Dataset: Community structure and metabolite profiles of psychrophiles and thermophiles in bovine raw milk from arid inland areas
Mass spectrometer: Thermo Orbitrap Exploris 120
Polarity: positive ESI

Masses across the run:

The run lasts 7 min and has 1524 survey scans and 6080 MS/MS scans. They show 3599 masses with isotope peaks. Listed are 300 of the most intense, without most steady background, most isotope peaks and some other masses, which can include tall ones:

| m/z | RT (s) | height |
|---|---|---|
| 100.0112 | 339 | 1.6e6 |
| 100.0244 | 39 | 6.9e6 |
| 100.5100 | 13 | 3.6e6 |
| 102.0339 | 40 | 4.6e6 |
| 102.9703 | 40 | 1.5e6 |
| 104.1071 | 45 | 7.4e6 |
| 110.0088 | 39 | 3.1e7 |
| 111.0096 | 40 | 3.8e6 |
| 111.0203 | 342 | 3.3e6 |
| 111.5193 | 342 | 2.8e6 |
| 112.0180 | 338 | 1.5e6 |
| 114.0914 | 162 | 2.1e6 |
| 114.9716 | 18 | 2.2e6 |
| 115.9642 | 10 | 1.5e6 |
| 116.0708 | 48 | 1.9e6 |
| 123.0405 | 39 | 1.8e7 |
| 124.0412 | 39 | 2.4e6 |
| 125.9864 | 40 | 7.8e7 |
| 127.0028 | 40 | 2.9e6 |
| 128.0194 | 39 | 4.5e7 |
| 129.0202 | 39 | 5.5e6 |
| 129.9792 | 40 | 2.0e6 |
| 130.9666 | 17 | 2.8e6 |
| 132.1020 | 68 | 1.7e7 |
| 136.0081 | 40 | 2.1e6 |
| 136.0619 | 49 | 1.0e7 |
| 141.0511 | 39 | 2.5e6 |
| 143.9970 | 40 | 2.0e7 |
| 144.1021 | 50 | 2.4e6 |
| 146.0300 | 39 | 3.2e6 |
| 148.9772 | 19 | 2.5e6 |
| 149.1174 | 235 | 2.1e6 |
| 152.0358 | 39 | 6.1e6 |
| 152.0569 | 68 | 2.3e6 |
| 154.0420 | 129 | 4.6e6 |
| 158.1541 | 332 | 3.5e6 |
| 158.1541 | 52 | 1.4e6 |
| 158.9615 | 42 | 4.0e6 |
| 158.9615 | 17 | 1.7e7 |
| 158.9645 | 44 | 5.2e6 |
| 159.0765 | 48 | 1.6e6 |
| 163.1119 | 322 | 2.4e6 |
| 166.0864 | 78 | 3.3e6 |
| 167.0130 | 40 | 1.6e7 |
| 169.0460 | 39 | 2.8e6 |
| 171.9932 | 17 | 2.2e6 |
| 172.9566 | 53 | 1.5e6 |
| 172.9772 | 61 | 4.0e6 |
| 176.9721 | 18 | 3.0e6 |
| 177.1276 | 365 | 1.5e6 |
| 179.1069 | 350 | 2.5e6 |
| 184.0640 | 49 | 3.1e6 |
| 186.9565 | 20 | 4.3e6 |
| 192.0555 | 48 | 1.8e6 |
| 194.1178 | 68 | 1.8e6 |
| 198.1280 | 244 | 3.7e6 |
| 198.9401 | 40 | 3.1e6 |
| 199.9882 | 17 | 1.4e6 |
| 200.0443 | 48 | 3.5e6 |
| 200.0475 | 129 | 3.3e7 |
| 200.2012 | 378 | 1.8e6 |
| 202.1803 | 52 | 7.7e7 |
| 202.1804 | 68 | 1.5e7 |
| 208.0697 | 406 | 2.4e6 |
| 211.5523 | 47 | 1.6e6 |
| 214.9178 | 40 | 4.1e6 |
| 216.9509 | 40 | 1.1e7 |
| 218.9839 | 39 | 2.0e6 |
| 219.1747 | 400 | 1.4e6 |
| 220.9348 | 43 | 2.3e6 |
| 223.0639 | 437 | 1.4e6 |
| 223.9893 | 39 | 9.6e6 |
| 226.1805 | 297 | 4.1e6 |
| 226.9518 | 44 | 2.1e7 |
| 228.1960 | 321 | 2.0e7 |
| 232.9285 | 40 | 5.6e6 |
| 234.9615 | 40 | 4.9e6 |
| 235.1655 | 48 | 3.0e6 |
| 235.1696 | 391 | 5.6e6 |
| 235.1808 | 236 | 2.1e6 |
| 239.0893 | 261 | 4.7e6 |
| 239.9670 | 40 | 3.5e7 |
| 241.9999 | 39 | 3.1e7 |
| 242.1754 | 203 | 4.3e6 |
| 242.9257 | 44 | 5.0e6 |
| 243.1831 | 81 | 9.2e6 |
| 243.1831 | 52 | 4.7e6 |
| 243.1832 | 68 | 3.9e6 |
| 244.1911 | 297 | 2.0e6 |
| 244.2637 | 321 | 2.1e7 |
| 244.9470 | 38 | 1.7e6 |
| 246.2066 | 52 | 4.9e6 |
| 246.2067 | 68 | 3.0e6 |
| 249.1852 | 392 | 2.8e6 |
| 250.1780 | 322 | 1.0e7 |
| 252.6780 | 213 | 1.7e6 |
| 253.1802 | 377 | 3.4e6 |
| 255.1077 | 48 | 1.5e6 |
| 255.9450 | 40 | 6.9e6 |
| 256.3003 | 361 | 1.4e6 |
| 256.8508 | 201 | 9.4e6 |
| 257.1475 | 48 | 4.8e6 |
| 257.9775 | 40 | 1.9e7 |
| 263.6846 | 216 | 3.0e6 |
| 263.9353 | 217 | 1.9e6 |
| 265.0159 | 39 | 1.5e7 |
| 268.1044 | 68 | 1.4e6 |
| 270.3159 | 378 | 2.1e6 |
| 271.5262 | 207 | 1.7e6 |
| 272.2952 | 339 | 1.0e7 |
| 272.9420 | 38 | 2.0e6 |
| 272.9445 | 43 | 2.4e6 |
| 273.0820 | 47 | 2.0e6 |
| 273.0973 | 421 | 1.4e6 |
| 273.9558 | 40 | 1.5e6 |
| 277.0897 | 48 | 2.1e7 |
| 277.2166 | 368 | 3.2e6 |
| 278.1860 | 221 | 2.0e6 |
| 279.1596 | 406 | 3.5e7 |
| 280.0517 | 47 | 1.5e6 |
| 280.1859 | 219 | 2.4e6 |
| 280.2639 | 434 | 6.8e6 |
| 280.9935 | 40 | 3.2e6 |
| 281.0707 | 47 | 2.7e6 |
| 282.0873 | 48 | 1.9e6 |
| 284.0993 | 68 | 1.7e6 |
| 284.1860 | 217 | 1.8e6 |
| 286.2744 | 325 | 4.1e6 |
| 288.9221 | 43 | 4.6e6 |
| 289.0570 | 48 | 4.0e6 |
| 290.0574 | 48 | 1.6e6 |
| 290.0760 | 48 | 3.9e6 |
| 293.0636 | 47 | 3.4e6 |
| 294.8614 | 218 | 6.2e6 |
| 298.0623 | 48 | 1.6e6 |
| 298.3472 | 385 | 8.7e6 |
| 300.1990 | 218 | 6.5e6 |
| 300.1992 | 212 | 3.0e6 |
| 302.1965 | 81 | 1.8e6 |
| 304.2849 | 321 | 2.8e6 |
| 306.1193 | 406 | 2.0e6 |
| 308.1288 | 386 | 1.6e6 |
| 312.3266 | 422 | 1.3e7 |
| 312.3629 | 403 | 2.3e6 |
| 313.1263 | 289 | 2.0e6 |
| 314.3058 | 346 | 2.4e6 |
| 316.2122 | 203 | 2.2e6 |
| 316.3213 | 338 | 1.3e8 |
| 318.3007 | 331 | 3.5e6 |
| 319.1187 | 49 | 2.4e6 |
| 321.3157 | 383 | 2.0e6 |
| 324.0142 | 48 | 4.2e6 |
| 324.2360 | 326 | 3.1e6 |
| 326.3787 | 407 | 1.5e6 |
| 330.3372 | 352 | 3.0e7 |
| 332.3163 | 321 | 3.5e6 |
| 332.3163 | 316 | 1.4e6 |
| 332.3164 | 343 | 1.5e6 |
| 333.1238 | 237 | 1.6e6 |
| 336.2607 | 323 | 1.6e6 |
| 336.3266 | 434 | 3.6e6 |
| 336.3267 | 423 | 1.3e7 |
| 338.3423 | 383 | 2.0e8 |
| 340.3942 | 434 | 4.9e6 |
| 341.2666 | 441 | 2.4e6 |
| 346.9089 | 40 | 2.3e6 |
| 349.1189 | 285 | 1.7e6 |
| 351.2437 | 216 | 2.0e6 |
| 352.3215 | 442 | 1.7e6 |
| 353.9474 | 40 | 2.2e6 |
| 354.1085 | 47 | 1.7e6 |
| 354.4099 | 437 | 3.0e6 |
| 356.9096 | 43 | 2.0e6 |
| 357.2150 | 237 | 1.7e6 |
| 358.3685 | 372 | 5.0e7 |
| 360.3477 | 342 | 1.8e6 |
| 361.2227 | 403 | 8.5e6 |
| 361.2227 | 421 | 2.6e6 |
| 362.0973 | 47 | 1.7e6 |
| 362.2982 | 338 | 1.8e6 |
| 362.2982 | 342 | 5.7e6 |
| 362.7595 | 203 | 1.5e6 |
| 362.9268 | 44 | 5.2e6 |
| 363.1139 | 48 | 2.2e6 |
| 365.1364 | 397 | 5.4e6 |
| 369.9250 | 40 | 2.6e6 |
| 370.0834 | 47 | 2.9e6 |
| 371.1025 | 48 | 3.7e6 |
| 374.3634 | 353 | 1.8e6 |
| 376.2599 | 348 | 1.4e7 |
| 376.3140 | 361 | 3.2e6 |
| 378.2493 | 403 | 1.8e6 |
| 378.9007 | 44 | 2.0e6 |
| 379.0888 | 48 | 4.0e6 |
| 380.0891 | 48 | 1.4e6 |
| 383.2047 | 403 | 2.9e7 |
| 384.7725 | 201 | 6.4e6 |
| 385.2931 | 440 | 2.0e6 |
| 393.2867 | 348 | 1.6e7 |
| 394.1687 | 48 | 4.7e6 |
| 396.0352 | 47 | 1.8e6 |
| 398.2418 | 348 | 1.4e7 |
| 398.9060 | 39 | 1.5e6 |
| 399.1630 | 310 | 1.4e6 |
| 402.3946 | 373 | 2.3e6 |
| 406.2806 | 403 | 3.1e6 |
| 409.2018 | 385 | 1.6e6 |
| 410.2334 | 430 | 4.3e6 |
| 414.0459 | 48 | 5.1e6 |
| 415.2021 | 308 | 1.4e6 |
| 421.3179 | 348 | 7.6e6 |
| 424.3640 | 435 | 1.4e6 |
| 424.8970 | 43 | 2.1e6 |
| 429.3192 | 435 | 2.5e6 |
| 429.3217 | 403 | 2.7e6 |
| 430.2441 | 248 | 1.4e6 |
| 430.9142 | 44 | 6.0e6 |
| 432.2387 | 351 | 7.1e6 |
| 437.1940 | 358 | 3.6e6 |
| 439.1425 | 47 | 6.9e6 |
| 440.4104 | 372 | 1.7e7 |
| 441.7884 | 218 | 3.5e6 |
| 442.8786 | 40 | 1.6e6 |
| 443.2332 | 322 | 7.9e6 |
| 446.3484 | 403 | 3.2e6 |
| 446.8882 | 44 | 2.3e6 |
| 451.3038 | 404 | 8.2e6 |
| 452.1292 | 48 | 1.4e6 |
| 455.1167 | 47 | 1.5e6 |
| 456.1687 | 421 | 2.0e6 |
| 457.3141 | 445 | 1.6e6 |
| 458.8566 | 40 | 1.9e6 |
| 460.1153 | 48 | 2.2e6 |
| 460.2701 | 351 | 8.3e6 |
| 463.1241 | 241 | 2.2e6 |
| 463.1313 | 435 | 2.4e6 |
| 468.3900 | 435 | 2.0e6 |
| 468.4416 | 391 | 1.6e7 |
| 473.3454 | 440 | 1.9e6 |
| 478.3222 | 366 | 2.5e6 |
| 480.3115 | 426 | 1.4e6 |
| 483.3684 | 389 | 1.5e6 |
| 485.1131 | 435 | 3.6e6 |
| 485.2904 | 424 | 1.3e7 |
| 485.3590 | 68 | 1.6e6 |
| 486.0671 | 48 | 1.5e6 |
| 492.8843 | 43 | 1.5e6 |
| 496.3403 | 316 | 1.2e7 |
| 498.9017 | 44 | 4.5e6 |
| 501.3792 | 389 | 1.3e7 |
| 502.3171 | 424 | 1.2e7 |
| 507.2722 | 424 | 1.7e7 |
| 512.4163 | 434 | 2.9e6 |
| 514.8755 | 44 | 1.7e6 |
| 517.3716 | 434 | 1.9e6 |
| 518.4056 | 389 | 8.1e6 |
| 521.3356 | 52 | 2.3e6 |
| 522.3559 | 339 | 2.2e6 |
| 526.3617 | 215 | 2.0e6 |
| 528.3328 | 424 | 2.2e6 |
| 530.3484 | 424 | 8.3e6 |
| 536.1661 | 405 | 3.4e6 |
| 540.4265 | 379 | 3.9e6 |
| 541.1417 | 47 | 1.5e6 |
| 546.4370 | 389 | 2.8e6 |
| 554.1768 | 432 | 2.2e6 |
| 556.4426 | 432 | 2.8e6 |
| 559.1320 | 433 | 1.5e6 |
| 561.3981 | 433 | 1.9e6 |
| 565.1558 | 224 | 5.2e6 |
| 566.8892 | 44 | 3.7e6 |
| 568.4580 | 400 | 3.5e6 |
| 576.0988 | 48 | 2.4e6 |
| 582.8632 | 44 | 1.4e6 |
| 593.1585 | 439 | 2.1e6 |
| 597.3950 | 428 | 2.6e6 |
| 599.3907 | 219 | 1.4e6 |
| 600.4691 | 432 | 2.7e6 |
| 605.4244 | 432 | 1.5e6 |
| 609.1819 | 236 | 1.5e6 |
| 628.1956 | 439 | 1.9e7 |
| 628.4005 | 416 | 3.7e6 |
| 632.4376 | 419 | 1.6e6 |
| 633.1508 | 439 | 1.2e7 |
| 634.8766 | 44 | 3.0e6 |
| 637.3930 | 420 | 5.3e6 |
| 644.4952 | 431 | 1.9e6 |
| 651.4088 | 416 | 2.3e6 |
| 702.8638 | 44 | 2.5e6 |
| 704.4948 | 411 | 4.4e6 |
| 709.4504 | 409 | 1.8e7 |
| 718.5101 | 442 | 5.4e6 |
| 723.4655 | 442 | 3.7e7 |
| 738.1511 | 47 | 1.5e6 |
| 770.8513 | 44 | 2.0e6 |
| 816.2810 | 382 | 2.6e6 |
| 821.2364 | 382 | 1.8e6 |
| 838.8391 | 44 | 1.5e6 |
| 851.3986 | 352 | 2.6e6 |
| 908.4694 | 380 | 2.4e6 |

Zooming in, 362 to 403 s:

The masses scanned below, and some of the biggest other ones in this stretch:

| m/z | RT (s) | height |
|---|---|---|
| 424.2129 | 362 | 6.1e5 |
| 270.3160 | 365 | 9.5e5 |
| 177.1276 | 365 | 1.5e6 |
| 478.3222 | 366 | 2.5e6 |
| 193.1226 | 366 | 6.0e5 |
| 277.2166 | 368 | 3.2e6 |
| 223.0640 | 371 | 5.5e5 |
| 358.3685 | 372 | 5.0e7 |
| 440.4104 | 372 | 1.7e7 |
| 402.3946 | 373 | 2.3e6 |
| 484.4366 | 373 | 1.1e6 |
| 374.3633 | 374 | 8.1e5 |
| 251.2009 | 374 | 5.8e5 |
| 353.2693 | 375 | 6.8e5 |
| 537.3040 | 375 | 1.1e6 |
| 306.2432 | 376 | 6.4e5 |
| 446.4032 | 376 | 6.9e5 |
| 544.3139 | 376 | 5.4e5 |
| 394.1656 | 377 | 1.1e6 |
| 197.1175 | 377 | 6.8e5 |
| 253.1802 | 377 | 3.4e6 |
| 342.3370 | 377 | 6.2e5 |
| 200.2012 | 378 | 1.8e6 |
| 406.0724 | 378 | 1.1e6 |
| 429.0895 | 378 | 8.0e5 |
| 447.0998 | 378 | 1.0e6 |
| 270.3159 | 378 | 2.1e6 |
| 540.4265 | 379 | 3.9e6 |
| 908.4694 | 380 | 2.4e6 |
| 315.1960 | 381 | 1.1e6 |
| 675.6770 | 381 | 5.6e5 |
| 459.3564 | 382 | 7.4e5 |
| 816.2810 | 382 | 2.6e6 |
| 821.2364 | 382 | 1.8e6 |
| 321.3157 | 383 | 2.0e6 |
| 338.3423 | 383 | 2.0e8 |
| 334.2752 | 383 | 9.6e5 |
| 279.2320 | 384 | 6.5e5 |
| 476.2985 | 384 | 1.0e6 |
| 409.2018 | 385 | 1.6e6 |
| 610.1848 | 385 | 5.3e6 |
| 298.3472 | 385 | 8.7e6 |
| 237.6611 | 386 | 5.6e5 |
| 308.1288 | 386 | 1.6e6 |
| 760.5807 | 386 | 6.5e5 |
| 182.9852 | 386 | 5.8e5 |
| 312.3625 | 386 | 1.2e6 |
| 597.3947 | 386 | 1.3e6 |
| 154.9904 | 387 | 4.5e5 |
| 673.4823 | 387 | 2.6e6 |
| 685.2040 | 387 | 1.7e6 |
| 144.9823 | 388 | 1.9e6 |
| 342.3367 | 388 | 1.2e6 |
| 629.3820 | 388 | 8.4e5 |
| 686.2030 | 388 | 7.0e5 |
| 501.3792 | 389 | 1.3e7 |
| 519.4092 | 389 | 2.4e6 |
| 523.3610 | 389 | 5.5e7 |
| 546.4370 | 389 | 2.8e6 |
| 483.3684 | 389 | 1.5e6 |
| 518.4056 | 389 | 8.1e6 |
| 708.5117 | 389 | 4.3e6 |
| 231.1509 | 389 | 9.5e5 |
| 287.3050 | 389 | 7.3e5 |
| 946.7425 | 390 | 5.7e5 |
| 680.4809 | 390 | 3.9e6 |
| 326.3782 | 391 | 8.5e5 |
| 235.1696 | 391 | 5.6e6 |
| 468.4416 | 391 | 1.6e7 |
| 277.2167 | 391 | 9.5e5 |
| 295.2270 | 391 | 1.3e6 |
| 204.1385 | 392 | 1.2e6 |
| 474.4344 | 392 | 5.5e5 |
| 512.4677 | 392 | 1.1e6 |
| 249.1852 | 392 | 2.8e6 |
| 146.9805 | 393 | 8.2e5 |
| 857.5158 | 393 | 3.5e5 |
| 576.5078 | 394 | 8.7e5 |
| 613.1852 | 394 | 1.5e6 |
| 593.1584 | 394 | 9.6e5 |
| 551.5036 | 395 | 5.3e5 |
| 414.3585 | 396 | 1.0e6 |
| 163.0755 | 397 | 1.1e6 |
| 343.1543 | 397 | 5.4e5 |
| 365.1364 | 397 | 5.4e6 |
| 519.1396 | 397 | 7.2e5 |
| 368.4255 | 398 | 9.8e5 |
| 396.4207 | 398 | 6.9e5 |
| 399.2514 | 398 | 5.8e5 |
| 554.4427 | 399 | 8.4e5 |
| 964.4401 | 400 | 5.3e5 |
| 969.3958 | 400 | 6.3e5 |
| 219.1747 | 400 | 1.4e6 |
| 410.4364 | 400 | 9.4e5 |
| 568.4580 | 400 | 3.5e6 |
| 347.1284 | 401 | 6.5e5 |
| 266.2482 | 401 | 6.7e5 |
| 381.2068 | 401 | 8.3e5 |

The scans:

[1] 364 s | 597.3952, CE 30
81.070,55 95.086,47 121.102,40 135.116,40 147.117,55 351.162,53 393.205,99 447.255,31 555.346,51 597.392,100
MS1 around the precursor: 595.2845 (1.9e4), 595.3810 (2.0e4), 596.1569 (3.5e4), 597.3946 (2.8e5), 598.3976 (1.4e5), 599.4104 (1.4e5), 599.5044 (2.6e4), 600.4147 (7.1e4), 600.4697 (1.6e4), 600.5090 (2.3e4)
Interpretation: Ion formula probably C40H53O4+. A better scan would help confirm this. Confidence 0.76.

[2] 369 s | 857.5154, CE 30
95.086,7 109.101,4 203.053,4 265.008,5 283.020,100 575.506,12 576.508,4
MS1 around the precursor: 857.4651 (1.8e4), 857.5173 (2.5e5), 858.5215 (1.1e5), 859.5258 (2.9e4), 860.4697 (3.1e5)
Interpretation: C43H79NaO13P+; most likely C43H79O13P as [M+Na]+. No structure assigned. Confidence 0.96.

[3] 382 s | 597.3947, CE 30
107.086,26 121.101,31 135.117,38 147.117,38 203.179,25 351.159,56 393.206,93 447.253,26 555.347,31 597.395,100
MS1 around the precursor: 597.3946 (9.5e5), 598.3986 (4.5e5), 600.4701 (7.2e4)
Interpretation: Ion formula probably C40H53O4+. Confidence 0.78.

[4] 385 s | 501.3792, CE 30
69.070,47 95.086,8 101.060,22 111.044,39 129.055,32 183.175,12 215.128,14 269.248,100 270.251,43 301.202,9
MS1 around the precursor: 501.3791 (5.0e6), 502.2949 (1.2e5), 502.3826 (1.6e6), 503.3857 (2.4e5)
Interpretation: Ion formula probably C28H53O7+. Another ion of the same compound would help confirm this. Confidence 0.71.

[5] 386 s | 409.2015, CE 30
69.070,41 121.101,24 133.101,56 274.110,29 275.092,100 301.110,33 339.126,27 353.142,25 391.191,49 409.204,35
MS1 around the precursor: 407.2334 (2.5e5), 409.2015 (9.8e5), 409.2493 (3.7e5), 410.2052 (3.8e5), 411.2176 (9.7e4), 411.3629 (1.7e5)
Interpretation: Neutral losses: H2O to 391.191. Ion formula C25H29O5+; adduct and structure open. A better scan would help confirm this.

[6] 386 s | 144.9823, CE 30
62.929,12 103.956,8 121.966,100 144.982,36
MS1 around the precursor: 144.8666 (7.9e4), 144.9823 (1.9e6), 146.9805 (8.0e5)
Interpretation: Reads as inorganic or metal-containing ion. Confidence 0.80.

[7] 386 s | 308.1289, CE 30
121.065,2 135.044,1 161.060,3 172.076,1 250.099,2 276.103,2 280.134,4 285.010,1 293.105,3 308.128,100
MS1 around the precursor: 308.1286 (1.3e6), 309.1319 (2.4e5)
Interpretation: Ion formula probably C19H18NO3+. Confidence 0.70.
Possible structures for C19H17NO3 [M+H]+ (probability): 2-(4-methoxyphenyl)-3,8-dimethylquinoline-4-carboxylic acid, COc1ccc(-c2nc3c(C)cccc3c(C(=O)O)c2C)cc1 (12%); something else (88%)

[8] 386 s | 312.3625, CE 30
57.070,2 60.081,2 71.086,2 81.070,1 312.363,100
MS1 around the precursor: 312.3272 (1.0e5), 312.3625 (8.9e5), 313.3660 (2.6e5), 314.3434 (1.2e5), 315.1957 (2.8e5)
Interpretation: Ion formula probably C21H46N+. Confidence 0.85.
Possible structures for C21H46N [M]+ (probability): trimethyl(octadecyl)azanium, CCCCCCCCCCCCCCCCCC[N+](C)(C)C (48%); something else (52%)

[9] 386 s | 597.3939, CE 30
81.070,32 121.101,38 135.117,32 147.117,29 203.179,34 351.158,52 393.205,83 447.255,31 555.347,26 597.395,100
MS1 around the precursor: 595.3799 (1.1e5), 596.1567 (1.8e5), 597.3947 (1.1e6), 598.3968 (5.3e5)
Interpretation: Neutral losses: C3H6 to 555.347. Ion formula probably C40H53O4+. Confidence 0.78.

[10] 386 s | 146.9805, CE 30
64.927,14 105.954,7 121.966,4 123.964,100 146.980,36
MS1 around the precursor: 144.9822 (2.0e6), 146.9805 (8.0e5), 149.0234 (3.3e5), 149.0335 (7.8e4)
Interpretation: Probably not a sample metabolite as such: magnesium adduct ion, MgC2H4N2O2Cl+. Confidence 0.69.

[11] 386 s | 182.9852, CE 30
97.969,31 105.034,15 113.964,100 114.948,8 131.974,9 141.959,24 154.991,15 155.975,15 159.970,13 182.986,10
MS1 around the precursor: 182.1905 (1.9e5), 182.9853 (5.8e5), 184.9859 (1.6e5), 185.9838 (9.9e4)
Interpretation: Reads as inorganic or metal-containing ion. Confidence 0.80.

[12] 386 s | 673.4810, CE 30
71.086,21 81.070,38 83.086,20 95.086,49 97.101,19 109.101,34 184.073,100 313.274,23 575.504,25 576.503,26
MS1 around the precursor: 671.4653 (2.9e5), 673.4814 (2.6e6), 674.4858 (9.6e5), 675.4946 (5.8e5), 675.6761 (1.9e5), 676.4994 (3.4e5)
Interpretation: Neutral losses: H3PO4 to 575.504. Small ions: 109.101 C8H13+, 95.086 C7H11+, 83.086 C6H11+, 81.070 C6H9+, 71.086 C5H11+. Formula candidates: C37H70O8P+ 0.85. Top candidate: [M+H]+ of C37H69O8P. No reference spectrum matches.

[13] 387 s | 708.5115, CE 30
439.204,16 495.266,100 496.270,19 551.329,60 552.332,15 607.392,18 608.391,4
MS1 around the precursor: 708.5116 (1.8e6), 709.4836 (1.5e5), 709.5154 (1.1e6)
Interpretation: Formula candidates: C44H71NO4P+ 0.10. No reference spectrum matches.

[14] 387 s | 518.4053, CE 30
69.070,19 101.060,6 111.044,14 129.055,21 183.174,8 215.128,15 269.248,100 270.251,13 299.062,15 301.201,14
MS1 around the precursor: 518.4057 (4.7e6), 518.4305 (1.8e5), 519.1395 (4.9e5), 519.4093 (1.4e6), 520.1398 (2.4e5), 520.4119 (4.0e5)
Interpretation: Comes out with scan 4, and the two masses fit one molecule, C28H52O7, as [M+H]+ there and [M+NH4]+ here. The ion is then C28H56NO7+.

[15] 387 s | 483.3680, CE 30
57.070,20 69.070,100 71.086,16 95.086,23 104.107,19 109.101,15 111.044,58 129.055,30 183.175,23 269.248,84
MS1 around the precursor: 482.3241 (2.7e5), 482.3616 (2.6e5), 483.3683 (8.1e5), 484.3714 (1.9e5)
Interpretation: Elutes with scan 14, and the two masses fit one molecule, C28H52O7, as [M+NH4]+ there and [M+H-H2O]+ here. Without that clue: Small ions: 129.055 C6H9O3+, 111.044 C6H7O2+, 95.086 C7H11+, 69.070 C5H9+, 57.070 C4H9+. No confident formula. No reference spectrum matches.

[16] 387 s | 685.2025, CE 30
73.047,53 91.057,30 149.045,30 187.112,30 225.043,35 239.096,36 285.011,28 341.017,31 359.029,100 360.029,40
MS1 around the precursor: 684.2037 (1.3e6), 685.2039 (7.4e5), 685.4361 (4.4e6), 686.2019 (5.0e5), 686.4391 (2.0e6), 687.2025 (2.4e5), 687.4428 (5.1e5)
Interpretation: Reads as siloxane background ion. Confidence 0.95. The spectrum may be mixed.

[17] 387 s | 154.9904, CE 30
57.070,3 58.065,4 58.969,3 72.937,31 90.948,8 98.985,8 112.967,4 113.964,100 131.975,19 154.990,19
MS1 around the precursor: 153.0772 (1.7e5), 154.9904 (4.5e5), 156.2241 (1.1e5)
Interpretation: Reads as inorganic or metal-containing ion. Confidence 0.80.

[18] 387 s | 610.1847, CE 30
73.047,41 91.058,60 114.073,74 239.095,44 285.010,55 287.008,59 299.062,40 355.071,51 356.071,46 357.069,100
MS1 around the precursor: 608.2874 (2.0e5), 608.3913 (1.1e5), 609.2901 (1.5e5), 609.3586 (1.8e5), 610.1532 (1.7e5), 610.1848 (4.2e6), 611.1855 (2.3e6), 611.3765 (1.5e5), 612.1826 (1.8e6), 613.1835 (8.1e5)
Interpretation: Reads as siloxane background ion. A better scan would help confirm this. Confidence 0.93.

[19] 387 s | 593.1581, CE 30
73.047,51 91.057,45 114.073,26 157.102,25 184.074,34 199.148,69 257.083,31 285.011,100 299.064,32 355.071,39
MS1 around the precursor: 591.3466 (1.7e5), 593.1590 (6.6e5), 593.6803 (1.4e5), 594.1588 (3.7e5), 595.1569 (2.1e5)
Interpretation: Reads as siloxane background ion. Confidence 0.95.

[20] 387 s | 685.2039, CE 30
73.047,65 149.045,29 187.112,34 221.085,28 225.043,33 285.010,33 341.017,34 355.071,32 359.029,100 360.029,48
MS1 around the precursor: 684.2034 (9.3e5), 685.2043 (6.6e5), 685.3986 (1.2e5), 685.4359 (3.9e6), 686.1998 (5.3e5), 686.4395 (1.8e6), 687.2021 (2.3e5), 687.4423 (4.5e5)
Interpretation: Reads as siloxane background ion. Confidence 0.95. The spectrum may be mixed.

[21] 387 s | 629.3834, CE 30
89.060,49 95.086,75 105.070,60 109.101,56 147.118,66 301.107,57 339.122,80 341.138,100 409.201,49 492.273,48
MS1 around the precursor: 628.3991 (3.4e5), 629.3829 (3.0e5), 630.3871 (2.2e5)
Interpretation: Ion formula probably C40H53O6+. This spectrum alone may not be enough to confirm it. Confidence 0.78.

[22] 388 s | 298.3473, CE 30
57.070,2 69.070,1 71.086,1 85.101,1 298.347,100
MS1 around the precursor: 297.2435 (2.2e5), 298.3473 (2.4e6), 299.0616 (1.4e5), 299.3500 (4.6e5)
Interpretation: Ion formula C20H44N+; adduct and structure open. Confidence 1.00.

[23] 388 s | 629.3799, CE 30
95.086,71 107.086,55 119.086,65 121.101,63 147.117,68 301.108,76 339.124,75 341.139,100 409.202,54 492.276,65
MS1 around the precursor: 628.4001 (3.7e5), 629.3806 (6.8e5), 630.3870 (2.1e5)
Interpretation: Small ions: 147.117 C11H15+, 121.101 C9H13+, 119.086 C9H11+, 107.086 C8H11+, 95.086 C7H11+. No confident formula. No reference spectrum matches.

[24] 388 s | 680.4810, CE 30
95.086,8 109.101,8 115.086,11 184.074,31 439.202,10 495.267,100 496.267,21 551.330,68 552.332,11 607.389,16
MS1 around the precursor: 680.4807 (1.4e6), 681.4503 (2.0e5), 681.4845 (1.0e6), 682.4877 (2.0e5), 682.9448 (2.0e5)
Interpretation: Ion formula probably C42H67NO4P+. Confidence 0.67.

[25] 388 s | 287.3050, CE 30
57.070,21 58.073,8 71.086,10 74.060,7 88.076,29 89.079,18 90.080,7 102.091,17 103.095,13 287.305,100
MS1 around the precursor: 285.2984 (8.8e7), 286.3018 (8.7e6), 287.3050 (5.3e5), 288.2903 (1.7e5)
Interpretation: Small ions: 102.091 C5H12NO+, 88.076 C4H10NO+, 74.060 C3H8NO+, 71.086 C5H11+, 57.070 C4H9+. No confident formula. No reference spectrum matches.

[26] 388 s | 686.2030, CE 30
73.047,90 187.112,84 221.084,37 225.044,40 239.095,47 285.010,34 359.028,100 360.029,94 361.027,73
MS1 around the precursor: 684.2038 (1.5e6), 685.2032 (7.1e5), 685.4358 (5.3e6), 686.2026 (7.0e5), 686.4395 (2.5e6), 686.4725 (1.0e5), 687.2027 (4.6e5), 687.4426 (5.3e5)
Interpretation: Reads as siloxane background ion. Confidence 0.95. The spectrum may be mixed.

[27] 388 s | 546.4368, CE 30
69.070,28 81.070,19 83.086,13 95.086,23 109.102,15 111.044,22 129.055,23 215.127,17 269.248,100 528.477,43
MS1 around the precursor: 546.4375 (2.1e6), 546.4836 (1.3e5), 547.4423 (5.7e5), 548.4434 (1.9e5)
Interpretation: Ion formula probably C30H60NO7+. Confidence 0.51.

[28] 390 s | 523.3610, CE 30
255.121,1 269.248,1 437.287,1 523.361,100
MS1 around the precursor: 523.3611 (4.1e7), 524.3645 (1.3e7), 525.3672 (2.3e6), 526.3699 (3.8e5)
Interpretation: Appears at about the same time as scan 14, and the two masses fit one molecule, C28H52O7, as [M+NH4]+ there and [M+Na]+ here. The ion is then C28H52NaO7+.

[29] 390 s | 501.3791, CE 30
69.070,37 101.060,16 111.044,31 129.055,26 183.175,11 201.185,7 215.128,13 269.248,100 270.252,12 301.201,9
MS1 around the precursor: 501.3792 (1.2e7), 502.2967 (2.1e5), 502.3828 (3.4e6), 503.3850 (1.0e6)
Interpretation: Appears at about the same time as scan 14, and the two masses fit one molecule, C28H52O7, as [M+NH4]+ there and [M+H]+ here. So this ion is probably C28H53O7+.

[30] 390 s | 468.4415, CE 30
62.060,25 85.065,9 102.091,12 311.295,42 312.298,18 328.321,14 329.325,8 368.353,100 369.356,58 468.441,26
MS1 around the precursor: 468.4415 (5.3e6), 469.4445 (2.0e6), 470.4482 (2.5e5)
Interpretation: [M+H]+ of C29H57NO3; a weak lead is CCCCCCCCCCCCCCCCCC(=O)OCCN1C(C)(C)CC(O)CC1(C)C or something close to it. Confidence 0.61.

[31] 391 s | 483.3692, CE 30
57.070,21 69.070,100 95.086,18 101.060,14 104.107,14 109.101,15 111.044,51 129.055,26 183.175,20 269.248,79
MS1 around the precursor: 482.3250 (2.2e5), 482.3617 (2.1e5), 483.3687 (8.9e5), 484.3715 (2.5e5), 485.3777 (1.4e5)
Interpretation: Elutes with scan 14, and the two masses fit one molecule, C28H52O7, as [M+NH4]+ there and [M+H-H2O]+ here. From this scan alone: Small ions: 129.055 C6H9O3+, 111.044 C6H7O2+, 95.086 C7H11+, 69.070 C5H9+, 57.070 C4H9+. No confident formula. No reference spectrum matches.

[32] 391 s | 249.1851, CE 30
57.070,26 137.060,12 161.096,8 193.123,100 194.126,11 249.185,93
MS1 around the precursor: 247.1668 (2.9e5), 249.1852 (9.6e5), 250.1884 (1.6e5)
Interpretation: Ion formula C16H25O2+; adduct and structure open. Confidence 1.00.

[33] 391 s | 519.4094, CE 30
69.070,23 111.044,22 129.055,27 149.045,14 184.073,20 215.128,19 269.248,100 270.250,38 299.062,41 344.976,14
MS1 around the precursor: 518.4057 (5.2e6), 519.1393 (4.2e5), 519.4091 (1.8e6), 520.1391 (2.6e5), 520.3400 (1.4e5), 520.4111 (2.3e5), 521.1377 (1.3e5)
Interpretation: Small ions: 129.055 C6H9O3+, 111.044 C6H7O2+, 69.070 C5H9+. No confident formula. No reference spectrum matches.

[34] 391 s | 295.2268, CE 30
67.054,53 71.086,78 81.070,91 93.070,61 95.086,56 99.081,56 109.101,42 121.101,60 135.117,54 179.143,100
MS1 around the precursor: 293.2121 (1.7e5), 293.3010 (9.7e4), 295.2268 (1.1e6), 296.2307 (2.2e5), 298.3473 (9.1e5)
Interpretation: [M+H]+ of C18H30O3. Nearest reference: FA 18:3;O; the fit is partial.

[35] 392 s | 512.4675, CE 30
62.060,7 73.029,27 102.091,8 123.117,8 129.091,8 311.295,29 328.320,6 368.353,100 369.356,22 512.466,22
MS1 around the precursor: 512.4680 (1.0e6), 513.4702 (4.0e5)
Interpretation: Ion formula C31H62NO4+; adduct and structure open. Confidence 0.97.

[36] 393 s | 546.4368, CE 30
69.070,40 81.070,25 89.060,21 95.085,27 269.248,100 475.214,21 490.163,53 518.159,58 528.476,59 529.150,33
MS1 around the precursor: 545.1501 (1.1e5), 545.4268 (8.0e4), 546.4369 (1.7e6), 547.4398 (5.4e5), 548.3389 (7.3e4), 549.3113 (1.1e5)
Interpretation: Ion formula probably C30H60NO7+. Confidence 0.51.

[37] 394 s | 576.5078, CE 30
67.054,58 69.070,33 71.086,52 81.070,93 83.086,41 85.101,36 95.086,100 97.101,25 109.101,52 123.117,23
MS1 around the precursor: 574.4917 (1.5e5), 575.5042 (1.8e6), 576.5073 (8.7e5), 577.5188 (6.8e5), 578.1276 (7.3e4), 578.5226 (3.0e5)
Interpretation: Small ions: 109.101 C8H13+, 95.086 C7H11+, 81.070 C6H9+, 71.086 C5H11+, 67.054 C5H7+. No confident formula. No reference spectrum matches.

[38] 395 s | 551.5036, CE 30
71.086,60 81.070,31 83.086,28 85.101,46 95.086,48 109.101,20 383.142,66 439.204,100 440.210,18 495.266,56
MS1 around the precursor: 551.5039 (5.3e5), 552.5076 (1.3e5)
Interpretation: Ion formula C35H67O4+; adduct and structure open. Confidence 0.98. Class: Glycerolipids.

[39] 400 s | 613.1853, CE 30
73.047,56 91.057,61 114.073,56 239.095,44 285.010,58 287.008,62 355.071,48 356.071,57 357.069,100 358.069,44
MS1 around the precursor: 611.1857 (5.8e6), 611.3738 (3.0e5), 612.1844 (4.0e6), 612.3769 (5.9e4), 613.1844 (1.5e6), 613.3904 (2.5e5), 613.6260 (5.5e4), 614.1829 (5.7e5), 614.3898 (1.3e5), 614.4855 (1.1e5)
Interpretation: No confident formula. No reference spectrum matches.

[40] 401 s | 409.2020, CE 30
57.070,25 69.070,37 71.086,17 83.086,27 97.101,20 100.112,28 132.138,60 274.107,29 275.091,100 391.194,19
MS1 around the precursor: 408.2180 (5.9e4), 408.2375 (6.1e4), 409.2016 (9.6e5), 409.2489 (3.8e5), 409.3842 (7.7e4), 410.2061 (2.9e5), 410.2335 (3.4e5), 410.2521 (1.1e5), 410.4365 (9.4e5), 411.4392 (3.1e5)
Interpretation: This mass peaks at the same time as that of scan 21, whose fragments include this mass, so it may be a piece formed before the scan. From this scan alone: Ion formula C25H29O5+; adduct and structure open. A better scan would help confirm this. Confidence 0.97.

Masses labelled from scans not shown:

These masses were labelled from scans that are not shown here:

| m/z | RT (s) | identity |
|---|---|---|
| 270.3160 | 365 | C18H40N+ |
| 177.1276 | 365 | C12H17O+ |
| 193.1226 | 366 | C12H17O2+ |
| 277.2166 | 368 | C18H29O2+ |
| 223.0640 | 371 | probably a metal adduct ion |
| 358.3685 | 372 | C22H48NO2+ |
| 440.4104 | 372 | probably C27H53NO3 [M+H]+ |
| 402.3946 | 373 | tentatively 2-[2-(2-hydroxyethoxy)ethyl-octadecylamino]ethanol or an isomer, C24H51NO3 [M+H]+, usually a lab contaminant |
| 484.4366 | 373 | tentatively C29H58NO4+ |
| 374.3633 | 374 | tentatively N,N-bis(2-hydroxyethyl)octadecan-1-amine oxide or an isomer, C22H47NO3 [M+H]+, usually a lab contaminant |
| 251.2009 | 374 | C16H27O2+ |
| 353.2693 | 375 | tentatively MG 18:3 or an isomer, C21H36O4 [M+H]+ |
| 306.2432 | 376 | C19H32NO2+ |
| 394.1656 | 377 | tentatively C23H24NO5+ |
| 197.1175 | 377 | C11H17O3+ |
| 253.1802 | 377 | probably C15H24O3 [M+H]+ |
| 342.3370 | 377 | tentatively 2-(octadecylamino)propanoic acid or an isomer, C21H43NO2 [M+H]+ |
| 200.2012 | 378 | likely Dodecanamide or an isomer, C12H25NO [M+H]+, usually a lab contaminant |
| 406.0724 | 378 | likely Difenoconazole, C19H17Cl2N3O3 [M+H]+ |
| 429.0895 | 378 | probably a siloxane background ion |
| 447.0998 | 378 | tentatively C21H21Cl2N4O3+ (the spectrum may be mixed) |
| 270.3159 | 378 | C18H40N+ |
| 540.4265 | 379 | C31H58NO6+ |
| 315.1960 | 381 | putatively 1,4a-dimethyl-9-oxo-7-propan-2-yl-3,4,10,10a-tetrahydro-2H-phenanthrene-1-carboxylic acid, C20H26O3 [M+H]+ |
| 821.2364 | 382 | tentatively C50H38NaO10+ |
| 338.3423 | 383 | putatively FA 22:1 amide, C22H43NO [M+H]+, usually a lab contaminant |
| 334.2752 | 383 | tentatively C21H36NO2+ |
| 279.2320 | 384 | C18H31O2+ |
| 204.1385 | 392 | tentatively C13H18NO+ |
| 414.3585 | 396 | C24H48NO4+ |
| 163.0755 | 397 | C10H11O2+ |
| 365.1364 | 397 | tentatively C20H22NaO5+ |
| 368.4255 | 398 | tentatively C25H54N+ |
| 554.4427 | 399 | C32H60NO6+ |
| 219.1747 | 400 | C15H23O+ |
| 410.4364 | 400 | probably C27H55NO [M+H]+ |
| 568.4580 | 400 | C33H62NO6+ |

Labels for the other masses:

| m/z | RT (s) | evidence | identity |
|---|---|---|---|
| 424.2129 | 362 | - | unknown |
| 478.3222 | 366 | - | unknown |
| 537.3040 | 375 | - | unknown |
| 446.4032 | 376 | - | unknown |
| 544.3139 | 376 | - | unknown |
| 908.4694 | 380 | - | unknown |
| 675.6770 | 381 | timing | probably [2M+H]+ of the molecule that gives 338.3423 (putatively FA 22:1 amide), usually a lab contaminant |
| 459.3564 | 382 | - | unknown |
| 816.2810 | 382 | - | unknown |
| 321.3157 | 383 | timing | probably [M+H-NH3]+ of the molecule that gives 338.3423 (putatively FA 22:1 amide), usually a lab contaminant |
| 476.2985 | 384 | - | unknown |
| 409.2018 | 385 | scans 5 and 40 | probably C25H29O5+ |
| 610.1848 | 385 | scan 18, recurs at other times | probably a siloxane background ion (perhaps background, or a peak's tail) |
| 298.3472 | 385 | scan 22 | C20H44N+ |
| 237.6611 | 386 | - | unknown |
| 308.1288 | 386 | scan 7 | tentatively C19H18NO3+ |
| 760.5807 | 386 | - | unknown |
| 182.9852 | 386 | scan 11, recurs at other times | probably an inorganic or metal-containing ion (perhaps background, or a peak's tail) |
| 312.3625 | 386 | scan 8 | tentatively C21H46N+ |
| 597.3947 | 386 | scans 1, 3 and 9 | tentatively C40H53O4+ |
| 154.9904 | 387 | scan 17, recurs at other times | probably an inorganic or metal-containing ion (perhaps background, or a peak's tail) |
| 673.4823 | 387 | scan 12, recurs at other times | unknown (perhaps background, or a peak's tail) |
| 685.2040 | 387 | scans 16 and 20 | probably a siloxane background ion |
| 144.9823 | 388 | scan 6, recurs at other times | probably an inorganic or metal-containing ion (perhaps background, or a peak's tail) |
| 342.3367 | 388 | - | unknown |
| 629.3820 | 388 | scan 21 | tentatively C40H53O6+ |
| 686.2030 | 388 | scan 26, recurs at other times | probably a siloxane background ion (perhaps background, or a peak's tail) |
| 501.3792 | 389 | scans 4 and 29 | probably C28H52O7 [M+H]+ |
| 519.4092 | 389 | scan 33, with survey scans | probably an isotope peak of 518.4056 |
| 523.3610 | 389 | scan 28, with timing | probably [M+Na]+ of the molecule that gives 501.3792 (C28H52O7) |
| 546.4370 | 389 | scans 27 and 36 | tentatively C30H60NO7+ |
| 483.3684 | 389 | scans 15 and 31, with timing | probably [M+H-H2O]+ of the molecule that gives 501.3792 (C28H52O7) |
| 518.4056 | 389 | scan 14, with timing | probably [M+NH4]+ of the molecule that gives 501.3792 (C28H52O7) |
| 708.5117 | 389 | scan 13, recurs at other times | unknown (perhaps background, or a peak's tail) |
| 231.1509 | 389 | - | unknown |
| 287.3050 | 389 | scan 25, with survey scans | probably an isotope peak of 284.2951 |
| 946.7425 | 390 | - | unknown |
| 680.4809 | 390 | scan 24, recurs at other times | tentatively C42H67NO4P+ (perhaps background, or a peak's tail) |
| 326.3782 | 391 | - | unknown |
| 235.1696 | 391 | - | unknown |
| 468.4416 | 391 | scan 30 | tentatively CCCCCCCCCCCCCCCCCC(=O)OCCN1C(C)(C)CC(O)CC1(C)C or an isomer, C29H57NO3 [M+H]+, usually a lab contaminant |
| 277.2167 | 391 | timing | probably [M+H-H2O]+ of the molecule that gives 295.2270 (tentatively FA 18:3;O or an isomer) |
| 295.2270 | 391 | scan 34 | tentatively FA 18:3;O or an isomer, C18H30O3 [M+H]+ |
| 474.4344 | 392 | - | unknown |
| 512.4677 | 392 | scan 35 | C31H62NO4+ |
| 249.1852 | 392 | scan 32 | C16H25O2+ |
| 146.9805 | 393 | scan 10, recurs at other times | probably a magnesium adduct ion (perhaps background, or a peak's tail) |
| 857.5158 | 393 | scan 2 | probably C43H79O13P [M+Na]+ |
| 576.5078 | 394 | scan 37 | unknown |
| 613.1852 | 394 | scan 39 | unknown |
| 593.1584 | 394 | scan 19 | probably a siloxane background ion |
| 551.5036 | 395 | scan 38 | C35H67O4+ |
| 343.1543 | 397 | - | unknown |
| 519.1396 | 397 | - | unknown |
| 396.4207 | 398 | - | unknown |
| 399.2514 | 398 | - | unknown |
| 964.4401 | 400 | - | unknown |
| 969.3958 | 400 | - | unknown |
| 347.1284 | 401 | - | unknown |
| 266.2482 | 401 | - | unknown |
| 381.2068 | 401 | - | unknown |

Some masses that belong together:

- At 383 s, 3 masses probably come from one molecule, putatively FA 22:1 amide (C22H43NO), usually a lab contaminant: 338.3423 [M+H]+, 675.6770 [2M+H]+ and 321.3157 [M+H-NH3]+.
- At 389 s, 4 masses probably come from one molecule, C28H52O7: 501.3792 [M+H]+, 523.3610 [M+Na]+, 518.4056 [M+NH4]+ and 483.3684 [M+H-H2O]+.
- At 391 s, 2 masses probably come from one molecule, tentatively FA 18:3;O or an isomer (C18H30O3): 295.2270 [M+H]+ and 277.2167 [M+H-H2O]+.